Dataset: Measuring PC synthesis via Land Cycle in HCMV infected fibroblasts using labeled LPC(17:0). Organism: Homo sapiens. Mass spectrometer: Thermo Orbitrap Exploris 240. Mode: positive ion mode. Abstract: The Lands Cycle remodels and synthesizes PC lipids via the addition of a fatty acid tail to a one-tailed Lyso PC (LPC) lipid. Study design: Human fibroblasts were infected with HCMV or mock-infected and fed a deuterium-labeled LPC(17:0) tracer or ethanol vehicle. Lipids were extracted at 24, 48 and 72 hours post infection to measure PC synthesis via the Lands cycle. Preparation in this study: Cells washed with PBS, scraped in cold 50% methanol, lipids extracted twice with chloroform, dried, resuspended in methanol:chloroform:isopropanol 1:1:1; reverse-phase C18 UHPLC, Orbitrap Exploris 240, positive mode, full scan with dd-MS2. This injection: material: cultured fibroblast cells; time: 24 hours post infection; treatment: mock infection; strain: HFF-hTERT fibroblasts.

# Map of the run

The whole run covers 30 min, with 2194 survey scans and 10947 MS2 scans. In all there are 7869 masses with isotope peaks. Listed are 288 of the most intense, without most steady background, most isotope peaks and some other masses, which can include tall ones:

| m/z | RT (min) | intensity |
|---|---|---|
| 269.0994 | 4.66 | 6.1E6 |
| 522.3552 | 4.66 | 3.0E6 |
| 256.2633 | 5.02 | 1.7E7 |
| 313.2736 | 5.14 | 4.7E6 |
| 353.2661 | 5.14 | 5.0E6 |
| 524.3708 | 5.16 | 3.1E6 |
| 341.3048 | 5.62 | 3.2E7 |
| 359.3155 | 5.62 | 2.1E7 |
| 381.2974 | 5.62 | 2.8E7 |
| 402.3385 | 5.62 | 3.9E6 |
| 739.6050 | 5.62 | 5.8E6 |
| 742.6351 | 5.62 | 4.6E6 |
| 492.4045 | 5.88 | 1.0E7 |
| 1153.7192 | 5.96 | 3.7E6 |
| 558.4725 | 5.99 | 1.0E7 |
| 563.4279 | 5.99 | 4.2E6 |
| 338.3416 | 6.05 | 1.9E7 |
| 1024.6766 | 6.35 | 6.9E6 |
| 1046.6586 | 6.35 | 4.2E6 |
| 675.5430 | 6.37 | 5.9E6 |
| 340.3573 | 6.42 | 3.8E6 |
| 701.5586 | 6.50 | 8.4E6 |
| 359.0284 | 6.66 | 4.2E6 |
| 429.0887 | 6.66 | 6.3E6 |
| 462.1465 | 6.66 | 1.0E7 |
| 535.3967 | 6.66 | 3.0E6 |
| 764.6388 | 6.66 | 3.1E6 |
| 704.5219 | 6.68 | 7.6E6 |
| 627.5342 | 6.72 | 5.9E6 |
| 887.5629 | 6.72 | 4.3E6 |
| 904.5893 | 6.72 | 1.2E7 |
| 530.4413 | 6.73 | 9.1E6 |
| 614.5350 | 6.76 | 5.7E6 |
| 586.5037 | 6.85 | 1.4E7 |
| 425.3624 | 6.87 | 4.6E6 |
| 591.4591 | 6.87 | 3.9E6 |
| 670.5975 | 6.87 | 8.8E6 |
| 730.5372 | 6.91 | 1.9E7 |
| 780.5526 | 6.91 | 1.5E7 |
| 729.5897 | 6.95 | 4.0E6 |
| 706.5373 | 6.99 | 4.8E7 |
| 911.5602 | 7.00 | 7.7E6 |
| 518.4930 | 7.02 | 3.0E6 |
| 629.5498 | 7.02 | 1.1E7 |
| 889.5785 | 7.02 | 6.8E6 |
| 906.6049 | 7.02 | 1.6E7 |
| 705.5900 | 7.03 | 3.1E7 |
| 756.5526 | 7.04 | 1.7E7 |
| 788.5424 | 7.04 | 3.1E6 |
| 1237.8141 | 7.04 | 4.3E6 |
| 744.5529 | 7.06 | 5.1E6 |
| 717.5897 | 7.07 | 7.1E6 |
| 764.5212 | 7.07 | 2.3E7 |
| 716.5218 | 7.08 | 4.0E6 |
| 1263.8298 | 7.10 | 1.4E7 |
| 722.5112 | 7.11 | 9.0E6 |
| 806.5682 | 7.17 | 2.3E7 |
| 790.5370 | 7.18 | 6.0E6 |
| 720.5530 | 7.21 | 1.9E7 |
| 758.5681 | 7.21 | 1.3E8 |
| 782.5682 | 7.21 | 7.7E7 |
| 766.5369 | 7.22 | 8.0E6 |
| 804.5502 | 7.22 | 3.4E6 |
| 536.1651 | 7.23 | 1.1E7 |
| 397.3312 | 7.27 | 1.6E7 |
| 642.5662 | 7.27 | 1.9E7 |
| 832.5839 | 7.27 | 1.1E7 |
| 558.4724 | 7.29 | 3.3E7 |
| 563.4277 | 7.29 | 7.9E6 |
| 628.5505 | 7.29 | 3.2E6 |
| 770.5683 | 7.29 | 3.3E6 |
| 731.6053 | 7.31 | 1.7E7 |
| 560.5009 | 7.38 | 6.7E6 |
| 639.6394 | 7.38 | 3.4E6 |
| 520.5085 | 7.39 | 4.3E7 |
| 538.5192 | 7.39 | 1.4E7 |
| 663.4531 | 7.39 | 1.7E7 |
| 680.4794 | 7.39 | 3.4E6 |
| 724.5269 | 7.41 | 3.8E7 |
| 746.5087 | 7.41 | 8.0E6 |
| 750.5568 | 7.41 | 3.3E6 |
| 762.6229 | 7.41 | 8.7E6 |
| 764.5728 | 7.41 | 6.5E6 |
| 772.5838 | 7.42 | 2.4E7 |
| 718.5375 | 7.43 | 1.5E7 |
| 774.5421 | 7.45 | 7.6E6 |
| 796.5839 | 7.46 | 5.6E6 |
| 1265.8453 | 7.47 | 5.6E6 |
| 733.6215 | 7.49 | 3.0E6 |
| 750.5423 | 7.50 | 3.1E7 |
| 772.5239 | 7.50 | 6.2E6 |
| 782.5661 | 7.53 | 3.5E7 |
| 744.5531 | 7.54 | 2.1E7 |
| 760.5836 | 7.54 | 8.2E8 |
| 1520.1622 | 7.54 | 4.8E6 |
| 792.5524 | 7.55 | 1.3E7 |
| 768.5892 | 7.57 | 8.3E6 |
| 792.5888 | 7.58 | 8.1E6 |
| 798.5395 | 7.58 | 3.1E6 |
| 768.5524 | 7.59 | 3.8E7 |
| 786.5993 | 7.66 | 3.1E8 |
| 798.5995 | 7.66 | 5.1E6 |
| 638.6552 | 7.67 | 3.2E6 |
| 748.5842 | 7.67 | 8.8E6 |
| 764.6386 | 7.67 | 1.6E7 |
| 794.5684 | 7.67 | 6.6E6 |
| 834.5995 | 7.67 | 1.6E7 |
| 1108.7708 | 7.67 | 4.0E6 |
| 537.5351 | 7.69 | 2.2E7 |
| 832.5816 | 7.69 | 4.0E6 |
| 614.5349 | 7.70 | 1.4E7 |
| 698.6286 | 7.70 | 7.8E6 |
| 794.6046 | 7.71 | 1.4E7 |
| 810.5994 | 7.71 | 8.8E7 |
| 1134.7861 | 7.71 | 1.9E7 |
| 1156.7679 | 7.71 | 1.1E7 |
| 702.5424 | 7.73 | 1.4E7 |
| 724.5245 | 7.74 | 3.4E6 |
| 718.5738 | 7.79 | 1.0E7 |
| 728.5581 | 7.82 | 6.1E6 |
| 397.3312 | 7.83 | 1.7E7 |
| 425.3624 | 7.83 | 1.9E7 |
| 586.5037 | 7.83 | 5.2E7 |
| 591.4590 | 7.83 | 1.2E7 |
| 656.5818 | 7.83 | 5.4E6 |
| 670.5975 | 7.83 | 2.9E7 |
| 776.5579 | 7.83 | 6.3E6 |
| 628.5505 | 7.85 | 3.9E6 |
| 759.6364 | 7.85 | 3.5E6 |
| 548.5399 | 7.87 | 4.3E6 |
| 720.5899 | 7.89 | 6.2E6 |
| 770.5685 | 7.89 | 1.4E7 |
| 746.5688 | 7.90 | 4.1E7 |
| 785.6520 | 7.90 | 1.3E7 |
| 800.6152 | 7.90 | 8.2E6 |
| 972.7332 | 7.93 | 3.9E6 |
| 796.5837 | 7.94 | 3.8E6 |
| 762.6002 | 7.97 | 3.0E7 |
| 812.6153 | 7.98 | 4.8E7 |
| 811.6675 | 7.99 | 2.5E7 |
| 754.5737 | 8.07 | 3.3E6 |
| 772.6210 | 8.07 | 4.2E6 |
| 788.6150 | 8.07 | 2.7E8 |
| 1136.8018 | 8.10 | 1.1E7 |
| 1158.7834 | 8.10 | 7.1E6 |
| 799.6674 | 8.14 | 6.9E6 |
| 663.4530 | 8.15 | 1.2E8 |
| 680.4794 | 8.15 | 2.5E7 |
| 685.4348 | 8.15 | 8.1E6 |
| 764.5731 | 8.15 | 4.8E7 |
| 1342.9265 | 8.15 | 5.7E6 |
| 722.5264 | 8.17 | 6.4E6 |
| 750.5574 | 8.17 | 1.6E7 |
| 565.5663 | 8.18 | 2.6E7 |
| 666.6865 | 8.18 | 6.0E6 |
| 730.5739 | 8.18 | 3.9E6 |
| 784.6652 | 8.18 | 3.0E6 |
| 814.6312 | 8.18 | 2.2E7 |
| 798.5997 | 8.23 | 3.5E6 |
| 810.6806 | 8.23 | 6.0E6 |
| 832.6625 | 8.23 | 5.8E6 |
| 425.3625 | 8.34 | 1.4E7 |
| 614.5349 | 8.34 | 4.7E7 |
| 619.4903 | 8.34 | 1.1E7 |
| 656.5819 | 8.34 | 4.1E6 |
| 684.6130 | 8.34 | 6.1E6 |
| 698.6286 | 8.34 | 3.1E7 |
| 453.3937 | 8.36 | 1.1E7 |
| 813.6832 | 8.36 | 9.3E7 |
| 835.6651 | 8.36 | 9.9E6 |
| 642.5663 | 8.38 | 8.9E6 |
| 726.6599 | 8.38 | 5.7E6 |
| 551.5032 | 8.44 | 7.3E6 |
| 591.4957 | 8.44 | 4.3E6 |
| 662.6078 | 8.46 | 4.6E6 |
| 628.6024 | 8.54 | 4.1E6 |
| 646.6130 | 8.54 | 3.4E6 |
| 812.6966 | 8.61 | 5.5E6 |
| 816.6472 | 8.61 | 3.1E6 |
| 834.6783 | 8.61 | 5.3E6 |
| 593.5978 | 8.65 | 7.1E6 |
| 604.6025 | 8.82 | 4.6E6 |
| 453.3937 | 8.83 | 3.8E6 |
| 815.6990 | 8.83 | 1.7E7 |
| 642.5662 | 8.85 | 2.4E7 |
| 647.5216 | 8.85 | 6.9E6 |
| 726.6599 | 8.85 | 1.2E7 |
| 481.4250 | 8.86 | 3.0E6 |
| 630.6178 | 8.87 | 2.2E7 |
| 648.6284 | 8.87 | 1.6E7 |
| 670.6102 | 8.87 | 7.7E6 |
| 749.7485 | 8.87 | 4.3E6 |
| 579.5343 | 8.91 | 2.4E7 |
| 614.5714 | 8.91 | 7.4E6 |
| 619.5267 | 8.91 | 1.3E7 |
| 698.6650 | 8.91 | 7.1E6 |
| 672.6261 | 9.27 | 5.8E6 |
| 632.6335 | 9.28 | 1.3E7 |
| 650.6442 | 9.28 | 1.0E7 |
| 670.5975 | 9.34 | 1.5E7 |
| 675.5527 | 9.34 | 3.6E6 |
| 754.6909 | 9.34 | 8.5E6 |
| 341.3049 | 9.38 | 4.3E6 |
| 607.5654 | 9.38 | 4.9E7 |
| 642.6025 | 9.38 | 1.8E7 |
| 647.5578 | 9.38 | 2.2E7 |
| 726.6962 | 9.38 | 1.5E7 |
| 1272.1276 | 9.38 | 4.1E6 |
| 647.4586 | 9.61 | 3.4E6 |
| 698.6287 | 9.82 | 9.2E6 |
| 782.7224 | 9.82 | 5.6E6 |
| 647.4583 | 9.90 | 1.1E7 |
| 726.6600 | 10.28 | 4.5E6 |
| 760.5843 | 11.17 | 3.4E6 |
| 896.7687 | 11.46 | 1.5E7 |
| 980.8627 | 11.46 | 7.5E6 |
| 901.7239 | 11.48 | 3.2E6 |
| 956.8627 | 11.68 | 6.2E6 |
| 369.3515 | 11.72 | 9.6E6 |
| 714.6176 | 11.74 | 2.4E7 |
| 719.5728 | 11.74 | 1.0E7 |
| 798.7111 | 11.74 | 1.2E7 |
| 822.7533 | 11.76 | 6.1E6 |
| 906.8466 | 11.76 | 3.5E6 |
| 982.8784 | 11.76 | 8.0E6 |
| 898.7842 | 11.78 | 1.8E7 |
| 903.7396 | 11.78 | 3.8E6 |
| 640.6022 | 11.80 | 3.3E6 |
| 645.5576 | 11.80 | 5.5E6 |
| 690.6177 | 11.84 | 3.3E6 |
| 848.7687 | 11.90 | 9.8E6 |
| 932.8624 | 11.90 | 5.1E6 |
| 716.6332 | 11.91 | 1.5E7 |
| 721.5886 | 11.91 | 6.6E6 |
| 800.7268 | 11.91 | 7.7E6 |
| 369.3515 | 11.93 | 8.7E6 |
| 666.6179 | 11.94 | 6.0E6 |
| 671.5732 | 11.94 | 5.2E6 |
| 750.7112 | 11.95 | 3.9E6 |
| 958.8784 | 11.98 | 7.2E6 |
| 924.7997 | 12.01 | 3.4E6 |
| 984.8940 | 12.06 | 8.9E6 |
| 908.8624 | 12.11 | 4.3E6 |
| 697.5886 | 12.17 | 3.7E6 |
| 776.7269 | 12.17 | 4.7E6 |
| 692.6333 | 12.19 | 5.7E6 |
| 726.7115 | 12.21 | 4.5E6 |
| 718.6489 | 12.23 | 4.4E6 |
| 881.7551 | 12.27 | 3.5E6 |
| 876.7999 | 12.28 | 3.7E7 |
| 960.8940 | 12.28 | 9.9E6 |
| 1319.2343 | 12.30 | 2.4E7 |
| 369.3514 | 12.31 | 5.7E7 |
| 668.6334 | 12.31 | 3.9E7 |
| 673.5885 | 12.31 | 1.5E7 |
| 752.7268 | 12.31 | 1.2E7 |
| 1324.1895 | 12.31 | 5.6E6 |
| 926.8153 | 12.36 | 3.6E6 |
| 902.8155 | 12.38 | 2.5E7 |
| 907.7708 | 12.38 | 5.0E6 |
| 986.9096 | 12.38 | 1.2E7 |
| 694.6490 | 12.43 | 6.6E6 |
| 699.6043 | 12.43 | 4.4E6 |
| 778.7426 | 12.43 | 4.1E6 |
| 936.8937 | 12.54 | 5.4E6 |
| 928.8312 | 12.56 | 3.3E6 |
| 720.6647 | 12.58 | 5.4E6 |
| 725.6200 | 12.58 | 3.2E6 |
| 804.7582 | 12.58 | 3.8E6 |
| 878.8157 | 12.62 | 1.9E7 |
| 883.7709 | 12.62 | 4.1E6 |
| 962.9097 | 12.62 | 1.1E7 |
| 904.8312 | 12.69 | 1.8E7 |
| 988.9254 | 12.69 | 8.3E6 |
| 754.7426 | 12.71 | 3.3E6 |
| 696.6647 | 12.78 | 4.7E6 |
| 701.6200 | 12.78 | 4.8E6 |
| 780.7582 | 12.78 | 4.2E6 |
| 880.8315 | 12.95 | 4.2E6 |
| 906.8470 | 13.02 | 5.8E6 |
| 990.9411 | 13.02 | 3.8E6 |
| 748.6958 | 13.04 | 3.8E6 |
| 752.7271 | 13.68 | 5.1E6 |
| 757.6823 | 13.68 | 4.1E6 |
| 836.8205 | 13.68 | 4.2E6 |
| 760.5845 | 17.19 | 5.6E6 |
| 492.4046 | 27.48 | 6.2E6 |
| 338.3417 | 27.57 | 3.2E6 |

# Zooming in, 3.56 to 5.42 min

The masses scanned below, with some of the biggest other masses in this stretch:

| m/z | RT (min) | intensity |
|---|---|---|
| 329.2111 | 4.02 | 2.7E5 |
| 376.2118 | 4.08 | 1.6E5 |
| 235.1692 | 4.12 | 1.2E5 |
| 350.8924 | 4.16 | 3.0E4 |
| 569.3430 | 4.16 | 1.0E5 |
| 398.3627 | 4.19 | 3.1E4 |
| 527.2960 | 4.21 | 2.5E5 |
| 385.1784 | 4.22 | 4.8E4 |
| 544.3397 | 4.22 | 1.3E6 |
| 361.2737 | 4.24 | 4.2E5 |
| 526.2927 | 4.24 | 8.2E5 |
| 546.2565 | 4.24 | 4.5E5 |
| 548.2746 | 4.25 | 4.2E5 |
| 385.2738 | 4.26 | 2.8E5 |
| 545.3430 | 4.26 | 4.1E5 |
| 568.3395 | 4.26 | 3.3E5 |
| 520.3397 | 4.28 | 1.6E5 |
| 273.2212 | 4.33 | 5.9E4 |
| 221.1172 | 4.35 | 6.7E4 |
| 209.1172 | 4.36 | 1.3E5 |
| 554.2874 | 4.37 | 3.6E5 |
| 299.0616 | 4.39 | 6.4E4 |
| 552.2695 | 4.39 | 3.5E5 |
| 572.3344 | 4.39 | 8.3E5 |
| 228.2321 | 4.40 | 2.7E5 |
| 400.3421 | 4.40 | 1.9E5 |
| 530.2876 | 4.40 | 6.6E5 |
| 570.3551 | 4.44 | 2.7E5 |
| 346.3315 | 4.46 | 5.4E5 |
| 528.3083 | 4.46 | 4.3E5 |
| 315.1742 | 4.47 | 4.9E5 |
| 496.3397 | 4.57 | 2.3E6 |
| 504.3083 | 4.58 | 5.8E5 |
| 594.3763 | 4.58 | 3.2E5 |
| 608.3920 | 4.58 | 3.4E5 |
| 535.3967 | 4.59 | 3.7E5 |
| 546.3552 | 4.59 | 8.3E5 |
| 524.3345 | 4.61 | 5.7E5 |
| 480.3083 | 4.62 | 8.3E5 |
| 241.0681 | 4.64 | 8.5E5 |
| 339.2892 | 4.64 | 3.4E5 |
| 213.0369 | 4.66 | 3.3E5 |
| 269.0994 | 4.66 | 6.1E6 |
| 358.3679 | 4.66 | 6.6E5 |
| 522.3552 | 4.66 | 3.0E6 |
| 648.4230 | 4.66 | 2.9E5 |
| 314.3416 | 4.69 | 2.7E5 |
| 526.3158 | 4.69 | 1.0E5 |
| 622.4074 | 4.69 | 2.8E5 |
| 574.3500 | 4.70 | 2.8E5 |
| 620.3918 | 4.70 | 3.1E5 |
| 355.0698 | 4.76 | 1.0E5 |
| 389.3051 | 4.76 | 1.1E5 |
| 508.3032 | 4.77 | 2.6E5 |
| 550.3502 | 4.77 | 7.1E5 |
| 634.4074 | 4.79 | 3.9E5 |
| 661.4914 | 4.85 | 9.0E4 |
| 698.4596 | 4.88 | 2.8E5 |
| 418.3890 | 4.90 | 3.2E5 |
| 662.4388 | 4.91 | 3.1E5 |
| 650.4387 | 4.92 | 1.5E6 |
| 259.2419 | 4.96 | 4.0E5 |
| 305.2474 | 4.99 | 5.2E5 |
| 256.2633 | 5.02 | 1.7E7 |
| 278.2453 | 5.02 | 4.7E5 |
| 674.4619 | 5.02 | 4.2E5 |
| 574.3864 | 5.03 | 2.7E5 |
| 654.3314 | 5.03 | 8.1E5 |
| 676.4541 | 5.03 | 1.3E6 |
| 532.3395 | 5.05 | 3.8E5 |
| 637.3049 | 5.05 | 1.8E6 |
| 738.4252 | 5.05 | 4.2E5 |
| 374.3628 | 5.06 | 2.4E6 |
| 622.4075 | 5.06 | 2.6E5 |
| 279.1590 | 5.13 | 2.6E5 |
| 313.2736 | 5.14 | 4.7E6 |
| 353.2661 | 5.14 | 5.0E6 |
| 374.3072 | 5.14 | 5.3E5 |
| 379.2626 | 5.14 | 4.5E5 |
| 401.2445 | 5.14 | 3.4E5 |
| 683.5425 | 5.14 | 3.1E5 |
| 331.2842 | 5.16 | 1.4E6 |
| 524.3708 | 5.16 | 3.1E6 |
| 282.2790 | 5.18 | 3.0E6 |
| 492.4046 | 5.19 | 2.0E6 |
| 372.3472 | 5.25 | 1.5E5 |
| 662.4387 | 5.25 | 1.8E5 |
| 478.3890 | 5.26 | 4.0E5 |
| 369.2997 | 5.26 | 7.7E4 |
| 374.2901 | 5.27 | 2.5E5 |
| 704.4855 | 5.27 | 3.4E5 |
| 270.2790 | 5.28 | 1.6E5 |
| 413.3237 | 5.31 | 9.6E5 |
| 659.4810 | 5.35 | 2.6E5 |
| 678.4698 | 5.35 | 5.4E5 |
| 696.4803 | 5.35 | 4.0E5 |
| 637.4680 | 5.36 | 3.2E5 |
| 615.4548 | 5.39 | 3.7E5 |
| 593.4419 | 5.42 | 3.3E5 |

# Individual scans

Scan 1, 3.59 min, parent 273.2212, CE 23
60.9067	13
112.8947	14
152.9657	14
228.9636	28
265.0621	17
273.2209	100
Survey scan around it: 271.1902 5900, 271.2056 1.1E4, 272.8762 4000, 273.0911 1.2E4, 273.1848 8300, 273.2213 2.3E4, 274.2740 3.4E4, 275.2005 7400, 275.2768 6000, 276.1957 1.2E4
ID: Tentative composition C19H29O+. A better scan would help confirm this. The spectrum may be mixed.

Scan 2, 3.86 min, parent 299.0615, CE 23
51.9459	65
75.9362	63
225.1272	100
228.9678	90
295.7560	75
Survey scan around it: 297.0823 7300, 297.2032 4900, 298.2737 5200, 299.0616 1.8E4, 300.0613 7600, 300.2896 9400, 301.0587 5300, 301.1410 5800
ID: Reads as inorganic or metal-containing ion.

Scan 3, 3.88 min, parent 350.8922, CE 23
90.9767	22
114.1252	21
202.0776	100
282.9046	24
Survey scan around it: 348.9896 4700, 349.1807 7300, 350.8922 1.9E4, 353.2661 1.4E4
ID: Reads as inorganic or metal-containing ion. A better scan would help confirm this.

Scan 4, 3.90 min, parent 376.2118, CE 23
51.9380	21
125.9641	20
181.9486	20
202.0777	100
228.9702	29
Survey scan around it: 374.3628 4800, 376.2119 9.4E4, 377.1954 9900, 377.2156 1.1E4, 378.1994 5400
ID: Tentative composition C21H30NO5+. A better scan would help confirm this.
Peak formulas, by exact mass: 202.0777 C16H10+•

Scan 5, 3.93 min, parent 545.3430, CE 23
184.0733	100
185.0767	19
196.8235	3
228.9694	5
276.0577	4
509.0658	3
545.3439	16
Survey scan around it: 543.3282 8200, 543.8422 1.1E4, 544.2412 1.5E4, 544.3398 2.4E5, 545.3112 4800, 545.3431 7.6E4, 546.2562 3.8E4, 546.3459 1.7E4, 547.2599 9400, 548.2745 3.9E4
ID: Likely formula C28H50NO7P ([M+H]+, ion C28H51NO7P+). Likely class: Glycerophospholipids. The selected precursor is its M+1 isotope peak.

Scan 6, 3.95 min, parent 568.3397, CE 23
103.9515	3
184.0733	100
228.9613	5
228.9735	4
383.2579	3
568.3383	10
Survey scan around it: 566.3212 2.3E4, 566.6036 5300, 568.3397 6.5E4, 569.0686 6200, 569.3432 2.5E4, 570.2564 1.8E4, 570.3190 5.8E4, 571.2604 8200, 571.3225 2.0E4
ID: A weak lead: LPC 22:6, C30H50NO7P, [M+H]+.
Peak formulas, by exact mass: 568.3383 C30H51NO7P+ precursor | 184.0733 C5H15NO4P+

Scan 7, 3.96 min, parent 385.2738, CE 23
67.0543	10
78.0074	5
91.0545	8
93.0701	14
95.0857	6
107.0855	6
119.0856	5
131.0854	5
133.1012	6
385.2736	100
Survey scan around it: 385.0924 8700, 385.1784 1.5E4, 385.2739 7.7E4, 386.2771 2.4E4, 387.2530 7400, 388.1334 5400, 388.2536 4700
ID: The ion is C25H37O3+.
Peak formulas, by exact mass: 385.2736 C25H37O3+ precursor | 133.1012 C10H13+ | 131.0854 C10H11+ | 119.0856 C9H11+ | 107.0855 C8H11+ | 95.0857 C7H11+ | 93.0701 C7H9+ | 91.0545 C7H7+ | 67.0543 C5H7+

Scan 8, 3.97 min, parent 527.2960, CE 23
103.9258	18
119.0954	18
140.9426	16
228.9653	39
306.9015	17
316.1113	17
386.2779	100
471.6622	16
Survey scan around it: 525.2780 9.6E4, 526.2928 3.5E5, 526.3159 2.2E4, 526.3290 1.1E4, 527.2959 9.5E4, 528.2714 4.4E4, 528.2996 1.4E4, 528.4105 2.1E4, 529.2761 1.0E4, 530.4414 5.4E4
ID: Tentative composition C27H45NO7P+. The selected precursor is its M+1 isotope peak.

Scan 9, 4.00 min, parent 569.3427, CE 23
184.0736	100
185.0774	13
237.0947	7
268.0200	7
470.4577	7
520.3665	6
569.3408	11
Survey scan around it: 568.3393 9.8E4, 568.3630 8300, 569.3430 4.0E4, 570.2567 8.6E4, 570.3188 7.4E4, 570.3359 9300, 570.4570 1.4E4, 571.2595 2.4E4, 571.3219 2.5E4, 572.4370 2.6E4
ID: A weak lead: LPC 22:6, C30H50NO7P, [M+H]+. The selected precursor is its M+1 isotope peak.

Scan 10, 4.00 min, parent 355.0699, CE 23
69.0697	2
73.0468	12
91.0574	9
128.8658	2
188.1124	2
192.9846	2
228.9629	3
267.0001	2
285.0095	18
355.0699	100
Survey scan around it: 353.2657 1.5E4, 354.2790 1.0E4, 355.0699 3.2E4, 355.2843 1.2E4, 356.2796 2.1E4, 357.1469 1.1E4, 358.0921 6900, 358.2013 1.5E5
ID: Reads as siloxane background ion.

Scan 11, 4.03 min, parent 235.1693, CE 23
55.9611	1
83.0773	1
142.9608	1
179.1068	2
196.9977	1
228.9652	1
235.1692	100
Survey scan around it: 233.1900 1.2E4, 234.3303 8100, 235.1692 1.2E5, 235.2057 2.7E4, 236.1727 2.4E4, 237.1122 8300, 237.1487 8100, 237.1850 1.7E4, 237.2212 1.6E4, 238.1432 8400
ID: Tentative composition C15H23O2+.

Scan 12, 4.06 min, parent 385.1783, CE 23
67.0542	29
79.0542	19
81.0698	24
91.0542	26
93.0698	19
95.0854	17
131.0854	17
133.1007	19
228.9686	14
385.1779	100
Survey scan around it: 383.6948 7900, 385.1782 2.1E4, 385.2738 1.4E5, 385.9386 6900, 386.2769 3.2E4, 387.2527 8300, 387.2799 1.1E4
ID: Tentative composition C21H30KO4+. The spectrum may be mixed.
Peak formulas, by exact mass: 385.1779 C21H30KO4+ precursor | 133.1007 C10H13+ | 131.0854 C10H11+ | 95.0854 C7H11+ | 93.0698 C7H9+ | 91.0542 C7H7+ | 81.0698 C6H9+ | 79.0542 C6H7+ | 67.0542 C5H7+

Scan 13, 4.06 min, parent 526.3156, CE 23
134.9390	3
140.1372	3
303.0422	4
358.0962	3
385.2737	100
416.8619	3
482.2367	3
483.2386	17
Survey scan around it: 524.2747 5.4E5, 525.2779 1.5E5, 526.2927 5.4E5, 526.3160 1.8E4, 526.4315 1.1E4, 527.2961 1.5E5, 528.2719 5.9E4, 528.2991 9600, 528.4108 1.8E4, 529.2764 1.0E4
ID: Tentative formulas, best first: C31H44NO6+, score 0.17. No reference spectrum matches. The spectrum may be mixed.

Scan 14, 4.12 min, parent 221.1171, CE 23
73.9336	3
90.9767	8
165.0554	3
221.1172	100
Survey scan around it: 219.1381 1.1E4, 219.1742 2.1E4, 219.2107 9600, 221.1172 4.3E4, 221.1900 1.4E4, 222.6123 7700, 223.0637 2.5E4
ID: Tentative composition C13H17O3+. A better scan would help confirm this.

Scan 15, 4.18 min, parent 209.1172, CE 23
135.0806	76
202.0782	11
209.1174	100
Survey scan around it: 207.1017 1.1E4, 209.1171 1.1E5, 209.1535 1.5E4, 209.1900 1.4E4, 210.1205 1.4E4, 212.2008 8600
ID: The ion is C12H17O3+.
Peak formulas, by exact mass: 209.1174 C12H17O3+ precursor | 135.0806 C9H11O+
Structure candidates for C12H16O3 [M+H]+, most likely first: ethyl 2-(4-methoxyphenyl)propanoate, CCOC(=O)C(C)c1ccc(OC)cc1: 11% | none of these: 89%

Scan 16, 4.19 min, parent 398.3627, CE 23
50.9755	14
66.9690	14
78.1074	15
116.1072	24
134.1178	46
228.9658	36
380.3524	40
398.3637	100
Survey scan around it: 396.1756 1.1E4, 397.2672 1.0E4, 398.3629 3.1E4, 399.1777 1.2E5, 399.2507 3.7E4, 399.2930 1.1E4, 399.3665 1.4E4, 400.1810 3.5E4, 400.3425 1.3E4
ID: Likely formula C24H47NO3 ([M+H]+, ion C24H48NO3+). Likely class: Fatty Acyls.
Peak formulas, by exact mass: 398.3637 C24H48NO3+ precursor | 380.3524 C24H46NO2+ | 134.1178 C6H16NO2+ | 116.1072 C6H14NO+

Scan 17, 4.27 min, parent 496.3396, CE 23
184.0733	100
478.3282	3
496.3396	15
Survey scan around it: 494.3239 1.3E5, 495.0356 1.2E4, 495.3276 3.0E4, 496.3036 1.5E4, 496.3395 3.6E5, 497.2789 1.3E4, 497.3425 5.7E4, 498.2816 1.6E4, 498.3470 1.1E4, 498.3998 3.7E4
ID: The ion is C24H51NO7P+. Likely class: Glycerophospholipids.
Peak formulas, by exact mass: 496.3396 C24H51NO7P+ precursor | 184.0733 C5H15NO4P+

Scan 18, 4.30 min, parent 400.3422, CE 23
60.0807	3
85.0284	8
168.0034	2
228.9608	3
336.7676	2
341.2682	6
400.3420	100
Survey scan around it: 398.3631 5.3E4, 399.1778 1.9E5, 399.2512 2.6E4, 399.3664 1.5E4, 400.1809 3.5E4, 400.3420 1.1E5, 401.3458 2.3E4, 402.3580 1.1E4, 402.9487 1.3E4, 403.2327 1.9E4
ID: [M+H]+ of CAR 16:0, C23H45NO4 (rule-based lipid annotation).
Peak formulas, by exact mass: 400.3420 C23H46NO4+ precursor | 341.2682 C20H37O4+ | 85.0284 C4H5O2+ | 60.0807 C3H10N+

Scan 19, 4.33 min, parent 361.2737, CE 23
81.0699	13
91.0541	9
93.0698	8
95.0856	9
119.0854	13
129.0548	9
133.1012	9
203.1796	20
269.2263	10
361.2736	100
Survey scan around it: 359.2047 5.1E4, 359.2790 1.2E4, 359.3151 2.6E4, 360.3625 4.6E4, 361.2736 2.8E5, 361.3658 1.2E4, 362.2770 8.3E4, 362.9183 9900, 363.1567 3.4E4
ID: The ion is C23H37O3+.
Peak formulas, by exact mass: 361.2736 C23H37O3+ precursor | 269.2263 C20H29+ | 203.1796 C15H23+ | 133.1012 C10H13+ | 129.0548 C6H9O3+ | 119.0854 C9H11+ | 95.0856 C7H11+ | 93.0698 C7H9+ | 91.0541 C7H7+ | 81.0699 C6H9+

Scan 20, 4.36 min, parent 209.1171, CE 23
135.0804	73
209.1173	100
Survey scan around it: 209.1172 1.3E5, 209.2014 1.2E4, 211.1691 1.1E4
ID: The ion is C12H17O3+.
Peak formulas, by exact mass: 209.1173 C12H17O3+ precursor | 135.0804 C9H11O+

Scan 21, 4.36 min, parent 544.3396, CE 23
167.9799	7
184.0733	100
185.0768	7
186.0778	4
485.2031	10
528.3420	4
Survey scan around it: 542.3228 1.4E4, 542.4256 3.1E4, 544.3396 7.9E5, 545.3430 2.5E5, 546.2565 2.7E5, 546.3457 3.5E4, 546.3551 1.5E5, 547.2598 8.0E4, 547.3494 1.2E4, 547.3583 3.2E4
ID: The ion is C28H51NO7P+. Likely class: Glycerophospholipids.
Peak formulas, by exact mass: 184.0733 C5H15NO4P+

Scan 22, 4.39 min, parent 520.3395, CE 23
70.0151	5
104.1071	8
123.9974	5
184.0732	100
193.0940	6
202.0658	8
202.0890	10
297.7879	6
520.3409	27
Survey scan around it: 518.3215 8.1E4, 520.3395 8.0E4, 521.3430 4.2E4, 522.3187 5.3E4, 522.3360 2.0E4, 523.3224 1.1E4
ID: Fragments are those of a lysophosphatidylcholine. Mass fits LPC 18:2, C26H50NO7P, as [M+H]+.
Peak formulas, by exact mass: 520.3409 C26H51NO7P+ precursor | 184.0732 C5H15NO4P+ | 104.1071 C5H14NO+

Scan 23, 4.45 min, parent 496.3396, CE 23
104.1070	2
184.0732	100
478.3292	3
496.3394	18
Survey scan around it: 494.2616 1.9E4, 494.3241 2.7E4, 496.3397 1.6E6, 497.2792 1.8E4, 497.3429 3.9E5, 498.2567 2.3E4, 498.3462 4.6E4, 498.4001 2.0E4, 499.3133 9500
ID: The ion is C24H51NO7P+. Likely class: Glycerophospholipids.
Peak formulas, by exact mass: 496.3394 C24H51NO7P+ precursor | 184.0732 C5H15NO4P+

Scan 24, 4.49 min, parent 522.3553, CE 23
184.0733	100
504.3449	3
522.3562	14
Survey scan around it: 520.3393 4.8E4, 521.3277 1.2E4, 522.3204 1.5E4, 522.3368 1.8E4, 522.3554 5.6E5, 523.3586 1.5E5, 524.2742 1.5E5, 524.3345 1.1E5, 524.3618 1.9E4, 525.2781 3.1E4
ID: The ion is C26H53NO7P+. Likely class: Glycerophospholipids.
Peak formulas, by exact mass: 522.3562 C26H53NO7P+ precursor | 184.0733 C5H15NO4P+

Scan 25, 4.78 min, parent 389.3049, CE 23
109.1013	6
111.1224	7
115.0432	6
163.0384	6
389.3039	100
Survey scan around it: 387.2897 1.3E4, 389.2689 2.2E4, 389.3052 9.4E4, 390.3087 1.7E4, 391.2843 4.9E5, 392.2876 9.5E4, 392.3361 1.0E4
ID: Tentative composition C25H41O3+. May be an in-source fragment.

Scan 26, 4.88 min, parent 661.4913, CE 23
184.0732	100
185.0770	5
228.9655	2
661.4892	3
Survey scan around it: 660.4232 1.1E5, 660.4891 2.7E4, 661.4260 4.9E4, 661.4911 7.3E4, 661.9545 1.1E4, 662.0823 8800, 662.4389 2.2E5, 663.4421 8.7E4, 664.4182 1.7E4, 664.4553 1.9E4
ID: Tentative composition C35H70N2O7P+.
Peak formulas, by exact mass: 661.4892 C35H70N2O7P+ precursor | 184.0732 C5H15NO4P+

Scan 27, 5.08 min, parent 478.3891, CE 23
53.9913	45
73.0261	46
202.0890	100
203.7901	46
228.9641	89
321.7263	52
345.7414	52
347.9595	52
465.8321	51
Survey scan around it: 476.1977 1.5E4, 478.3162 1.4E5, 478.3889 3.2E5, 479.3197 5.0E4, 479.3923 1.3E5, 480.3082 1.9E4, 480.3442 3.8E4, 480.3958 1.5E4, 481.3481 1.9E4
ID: Tentative composition C29H52NO4+. Much of the strong signal is not assigned to this ion.

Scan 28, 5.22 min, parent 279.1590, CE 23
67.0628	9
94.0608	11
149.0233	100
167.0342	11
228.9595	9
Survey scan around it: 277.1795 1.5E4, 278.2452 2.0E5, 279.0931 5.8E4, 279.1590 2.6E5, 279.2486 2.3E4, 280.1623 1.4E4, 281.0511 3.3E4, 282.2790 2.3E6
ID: Tentatively Dibutyl phthalate, CCCCOC(=O)c1ccccc1C(=O)OCCCC or a related isomer (C16H22O4, [M+H]+). Likely class: Benzene and substituted derivatives.
Peak formulas, by exact mass: 167.0342 C8H7O4+ | 149.0233 C8H5O3+

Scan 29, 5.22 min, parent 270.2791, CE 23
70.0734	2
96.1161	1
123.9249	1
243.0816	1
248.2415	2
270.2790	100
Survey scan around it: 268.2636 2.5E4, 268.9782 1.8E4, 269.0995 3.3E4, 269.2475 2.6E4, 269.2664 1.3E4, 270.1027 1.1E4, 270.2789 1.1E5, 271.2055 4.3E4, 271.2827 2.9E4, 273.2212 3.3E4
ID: Tentative composition C17H36NO+. A better scan would help confirm this.

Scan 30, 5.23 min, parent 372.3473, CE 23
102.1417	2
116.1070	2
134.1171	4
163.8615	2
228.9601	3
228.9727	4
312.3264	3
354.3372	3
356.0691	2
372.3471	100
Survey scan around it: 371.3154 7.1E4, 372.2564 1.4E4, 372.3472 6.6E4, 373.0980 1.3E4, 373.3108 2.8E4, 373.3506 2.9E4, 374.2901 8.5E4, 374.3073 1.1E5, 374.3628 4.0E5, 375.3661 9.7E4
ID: Tentative composition C22H46NO3+.

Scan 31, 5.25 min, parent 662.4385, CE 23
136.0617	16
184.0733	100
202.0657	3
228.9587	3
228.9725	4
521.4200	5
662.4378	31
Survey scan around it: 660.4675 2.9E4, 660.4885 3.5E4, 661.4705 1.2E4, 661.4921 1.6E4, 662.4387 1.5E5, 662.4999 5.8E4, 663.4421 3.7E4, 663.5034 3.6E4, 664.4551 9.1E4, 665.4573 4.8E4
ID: A weak lead: PS O-28:2, C34H64NO9P, [M+H]+.
Peak formulas, by exact mass: 662.4378 C34H65NO9P+ precursor | 521.4200 C32H57O5+ | 184.0733 C5H15NO4P+

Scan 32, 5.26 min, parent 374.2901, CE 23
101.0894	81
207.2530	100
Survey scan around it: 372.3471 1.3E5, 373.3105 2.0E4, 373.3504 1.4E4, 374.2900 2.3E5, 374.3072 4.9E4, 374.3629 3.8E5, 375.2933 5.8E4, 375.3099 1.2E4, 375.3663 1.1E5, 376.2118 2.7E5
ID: Tentative composition C20H40NO5+. A better scan would help confirm this. The spectrum may be mixed.

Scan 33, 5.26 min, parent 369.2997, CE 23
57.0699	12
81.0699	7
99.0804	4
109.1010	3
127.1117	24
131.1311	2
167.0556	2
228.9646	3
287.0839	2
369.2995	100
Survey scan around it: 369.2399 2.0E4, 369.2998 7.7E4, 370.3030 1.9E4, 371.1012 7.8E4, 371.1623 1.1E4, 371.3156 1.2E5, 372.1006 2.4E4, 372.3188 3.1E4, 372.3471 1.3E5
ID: Tentative composition C22H41O4+.
Peak formulas, by exact mass: 369.2995 C22H41O4+ precursor | 127.1117 C8H15O+ | 109.1010 C8H13+ | 99.0804 C6H11O+ | 81.0699 C6H9+ | 57.0699 C4H9+

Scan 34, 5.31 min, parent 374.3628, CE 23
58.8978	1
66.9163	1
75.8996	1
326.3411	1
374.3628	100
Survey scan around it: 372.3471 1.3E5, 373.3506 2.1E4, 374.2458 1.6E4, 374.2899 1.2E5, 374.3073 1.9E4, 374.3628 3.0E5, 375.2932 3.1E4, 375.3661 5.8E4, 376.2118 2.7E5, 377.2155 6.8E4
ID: Tentative composition C22H48NO3+.

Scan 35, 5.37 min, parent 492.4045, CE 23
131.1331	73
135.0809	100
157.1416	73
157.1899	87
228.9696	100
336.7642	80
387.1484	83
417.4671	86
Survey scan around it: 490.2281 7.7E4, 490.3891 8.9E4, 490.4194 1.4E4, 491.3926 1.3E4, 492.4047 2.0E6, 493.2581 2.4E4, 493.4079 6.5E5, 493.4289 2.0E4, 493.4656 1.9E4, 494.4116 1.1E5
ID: Tentative composition C30H54NO4+. A better scan would help confirm this. Much of the strong signal is not assigned to this ion.

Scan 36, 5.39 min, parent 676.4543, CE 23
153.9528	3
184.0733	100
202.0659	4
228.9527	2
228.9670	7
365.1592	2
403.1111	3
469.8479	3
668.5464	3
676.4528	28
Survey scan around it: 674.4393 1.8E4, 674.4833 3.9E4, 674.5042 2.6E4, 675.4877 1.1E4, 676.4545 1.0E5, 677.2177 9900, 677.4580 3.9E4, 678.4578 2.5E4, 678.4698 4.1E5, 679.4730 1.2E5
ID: Tentative composition C35H67NO9P+. Likely class: Glycerophospholipids.
Peak formulas, by exact mass: 676.4528 C35H67NO9P+ precursor | 184.0733 C5H15NO4P+

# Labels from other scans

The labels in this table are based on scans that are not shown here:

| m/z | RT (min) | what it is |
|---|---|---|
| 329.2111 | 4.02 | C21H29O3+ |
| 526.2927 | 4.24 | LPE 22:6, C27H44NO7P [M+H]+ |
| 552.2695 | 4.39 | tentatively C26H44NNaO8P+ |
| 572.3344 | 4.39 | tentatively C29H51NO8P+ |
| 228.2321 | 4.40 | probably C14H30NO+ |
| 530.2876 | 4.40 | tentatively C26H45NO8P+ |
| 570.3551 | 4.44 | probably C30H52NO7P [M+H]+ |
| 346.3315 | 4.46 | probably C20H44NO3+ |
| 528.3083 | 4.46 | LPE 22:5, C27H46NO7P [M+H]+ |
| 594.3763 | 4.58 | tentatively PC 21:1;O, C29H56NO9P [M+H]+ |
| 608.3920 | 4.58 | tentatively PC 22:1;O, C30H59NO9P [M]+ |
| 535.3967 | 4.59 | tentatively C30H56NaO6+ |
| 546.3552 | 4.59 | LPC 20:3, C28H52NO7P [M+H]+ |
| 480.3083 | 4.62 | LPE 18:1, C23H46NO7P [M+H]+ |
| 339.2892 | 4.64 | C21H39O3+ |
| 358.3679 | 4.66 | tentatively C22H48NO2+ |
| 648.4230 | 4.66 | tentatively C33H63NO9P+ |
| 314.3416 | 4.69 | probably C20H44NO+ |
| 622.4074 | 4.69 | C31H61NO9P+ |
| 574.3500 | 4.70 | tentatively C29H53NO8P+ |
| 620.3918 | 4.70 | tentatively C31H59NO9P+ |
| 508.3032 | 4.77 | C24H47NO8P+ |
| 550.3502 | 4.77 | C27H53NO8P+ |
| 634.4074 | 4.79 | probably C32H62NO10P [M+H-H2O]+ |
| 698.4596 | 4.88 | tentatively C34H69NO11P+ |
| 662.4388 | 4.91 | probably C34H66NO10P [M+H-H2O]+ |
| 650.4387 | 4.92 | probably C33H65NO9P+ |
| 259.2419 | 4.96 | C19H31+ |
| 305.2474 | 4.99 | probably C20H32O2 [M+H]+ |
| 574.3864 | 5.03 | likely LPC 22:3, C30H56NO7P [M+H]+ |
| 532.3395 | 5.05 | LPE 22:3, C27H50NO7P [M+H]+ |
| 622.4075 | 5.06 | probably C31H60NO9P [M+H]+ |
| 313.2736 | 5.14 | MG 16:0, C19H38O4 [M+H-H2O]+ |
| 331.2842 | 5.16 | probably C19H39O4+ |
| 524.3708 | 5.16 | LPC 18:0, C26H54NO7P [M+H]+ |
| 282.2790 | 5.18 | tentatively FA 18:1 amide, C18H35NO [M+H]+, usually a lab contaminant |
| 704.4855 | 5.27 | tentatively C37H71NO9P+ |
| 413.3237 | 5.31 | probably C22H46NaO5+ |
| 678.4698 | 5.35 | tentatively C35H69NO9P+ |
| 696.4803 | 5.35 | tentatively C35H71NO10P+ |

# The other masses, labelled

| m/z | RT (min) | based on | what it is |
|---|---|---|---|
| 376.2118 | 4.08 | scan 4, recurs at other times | tentatively C21H30NO5+ (perhaps background, or a peak's tail) |
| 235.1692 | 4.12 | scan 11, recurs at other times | tentatively C15H23O2+ (perhaps background, or a peak's tail) |
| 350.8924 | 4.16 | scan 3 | probably an inorganic or metal-containing ion |
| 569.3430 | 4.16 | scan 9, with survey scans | probably an isotope peak of 568.3395 |
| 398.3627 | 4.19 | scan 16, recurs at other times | probably C24H47NO3 [M+H]+ (perhaps background, or a peak's tail) |
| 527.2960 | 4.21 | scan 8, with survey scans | probably an isotope peak of 526.2927 |
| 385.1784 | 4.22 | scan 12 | tentatively C21H30KO4+ (the spectrum may be mixed) |
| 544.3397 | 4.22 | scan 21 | C28H51NO7P+ |
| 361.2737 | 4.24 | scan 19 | C23H37O3+ |
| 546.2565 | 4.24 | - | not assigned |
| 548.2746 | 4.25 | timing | probably [M+Na]+ of the molecule that gives 526.2927 (LPE 22:6) |
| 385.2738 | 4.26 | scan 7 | C25H37O3+ |
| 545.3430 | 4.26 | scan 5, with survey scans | probably an isotope peak of 544.3397 |
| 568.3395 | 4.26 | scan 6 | tentatively LPC 22:6, C30H50NO7P [M+H]+ |
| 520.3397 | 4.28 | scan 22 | LPC 18:2, C26H50NO7P [M+H]+ |
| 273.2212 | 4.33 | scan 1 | tentatively C19H29O+ (the spectrum may be mixed) |
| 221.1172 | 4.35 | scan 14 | tentatively C13H17O3+ |
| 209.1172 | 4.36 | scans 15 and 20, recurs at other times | C12H17O3+ (perhaps background, or a peak's tail) |
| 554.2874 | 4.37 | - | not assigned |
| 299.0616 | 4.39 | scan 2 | probably an inorganic or metal-containing ion |
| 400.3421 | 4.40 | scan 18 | CAR 16:0, C23H45NO4 [M+H]+ |
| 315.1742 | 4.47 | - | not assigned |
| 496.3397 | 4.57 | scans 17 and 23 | C24H51NO7P+ |
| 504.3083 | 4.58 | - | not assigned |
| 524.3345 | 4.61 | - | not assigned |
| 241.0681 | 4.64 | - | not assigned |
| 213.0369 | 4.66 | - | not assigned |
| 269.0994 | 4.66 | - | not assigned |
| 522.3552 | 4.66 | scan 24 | C26H53NO7P+ |
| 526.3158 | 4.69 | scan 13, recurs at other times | not assigned (perhaps background, or a peak's tail) |
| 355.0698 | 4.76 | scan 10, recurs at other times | probably a siloxane background ion (perhaps background, or a peak's tail) |
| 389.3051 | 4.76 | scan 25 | tentatively C25H41O3+ |
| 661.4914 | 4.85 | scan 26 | tentatively C35H70N2O7P+ |
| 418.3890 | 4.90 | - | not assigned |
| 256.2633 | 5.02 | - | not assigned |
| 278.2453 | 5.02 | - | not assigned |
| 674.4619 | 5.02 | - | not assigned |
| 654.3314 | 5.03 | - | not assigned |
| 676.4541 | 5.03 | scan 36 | tentatively C35H67NO9P+ |
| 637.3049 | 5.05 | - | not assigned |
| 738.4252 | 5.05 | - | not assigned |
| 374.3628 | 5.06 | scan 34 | tentatively C22H48NO3+ |
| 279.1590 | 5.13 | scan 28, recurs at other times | tentatively Dibutyl phthalate or an isomer, C16H22O4 [M+H]+, usually a lab contaminant (perhaps background, or a peak's tail) |
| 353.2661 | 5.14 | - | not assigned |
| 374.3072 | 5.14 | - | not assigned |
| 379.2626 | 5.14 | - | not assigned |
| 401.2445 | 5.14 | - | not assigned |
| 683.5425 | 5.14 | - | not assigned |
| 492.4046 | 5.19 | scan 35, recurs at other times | tentatively C30H54NO4+ (the spectrum may be mixed) (perhaps background, or a peak's tail) |
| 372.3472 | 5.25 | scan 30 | tentatively C22H46NO3+ |
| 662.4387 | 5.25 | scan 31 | tentatively PS O-28:2, C34H64NO9P [M+H]+ |
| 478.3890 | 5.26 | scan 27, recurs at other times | tentatively C29H52NO4+ (the spectrum may be mixed) (perhaps background, or a peak's tail) |
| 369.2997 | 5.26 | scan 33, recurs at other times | tentatively C22H41O4+ (perhaps background, or a peak's tail) |
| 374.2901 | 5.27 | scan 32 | tentatively C20H40NO5+ (the spectrum may be mixed) |
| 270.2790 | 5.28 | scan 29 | tentatively C17H36NO+ |
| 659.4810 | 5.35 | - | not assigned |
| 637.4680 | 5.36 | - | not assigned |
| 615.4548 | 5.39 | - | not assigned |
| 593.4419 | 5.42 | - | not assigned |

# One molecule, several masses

- At 4.24 min, 2 masses probably come from one molecule, LPE 22:6 (C27H44NO7P): 526.2927 [M+H]+ and 548.2746 [M+Na]+.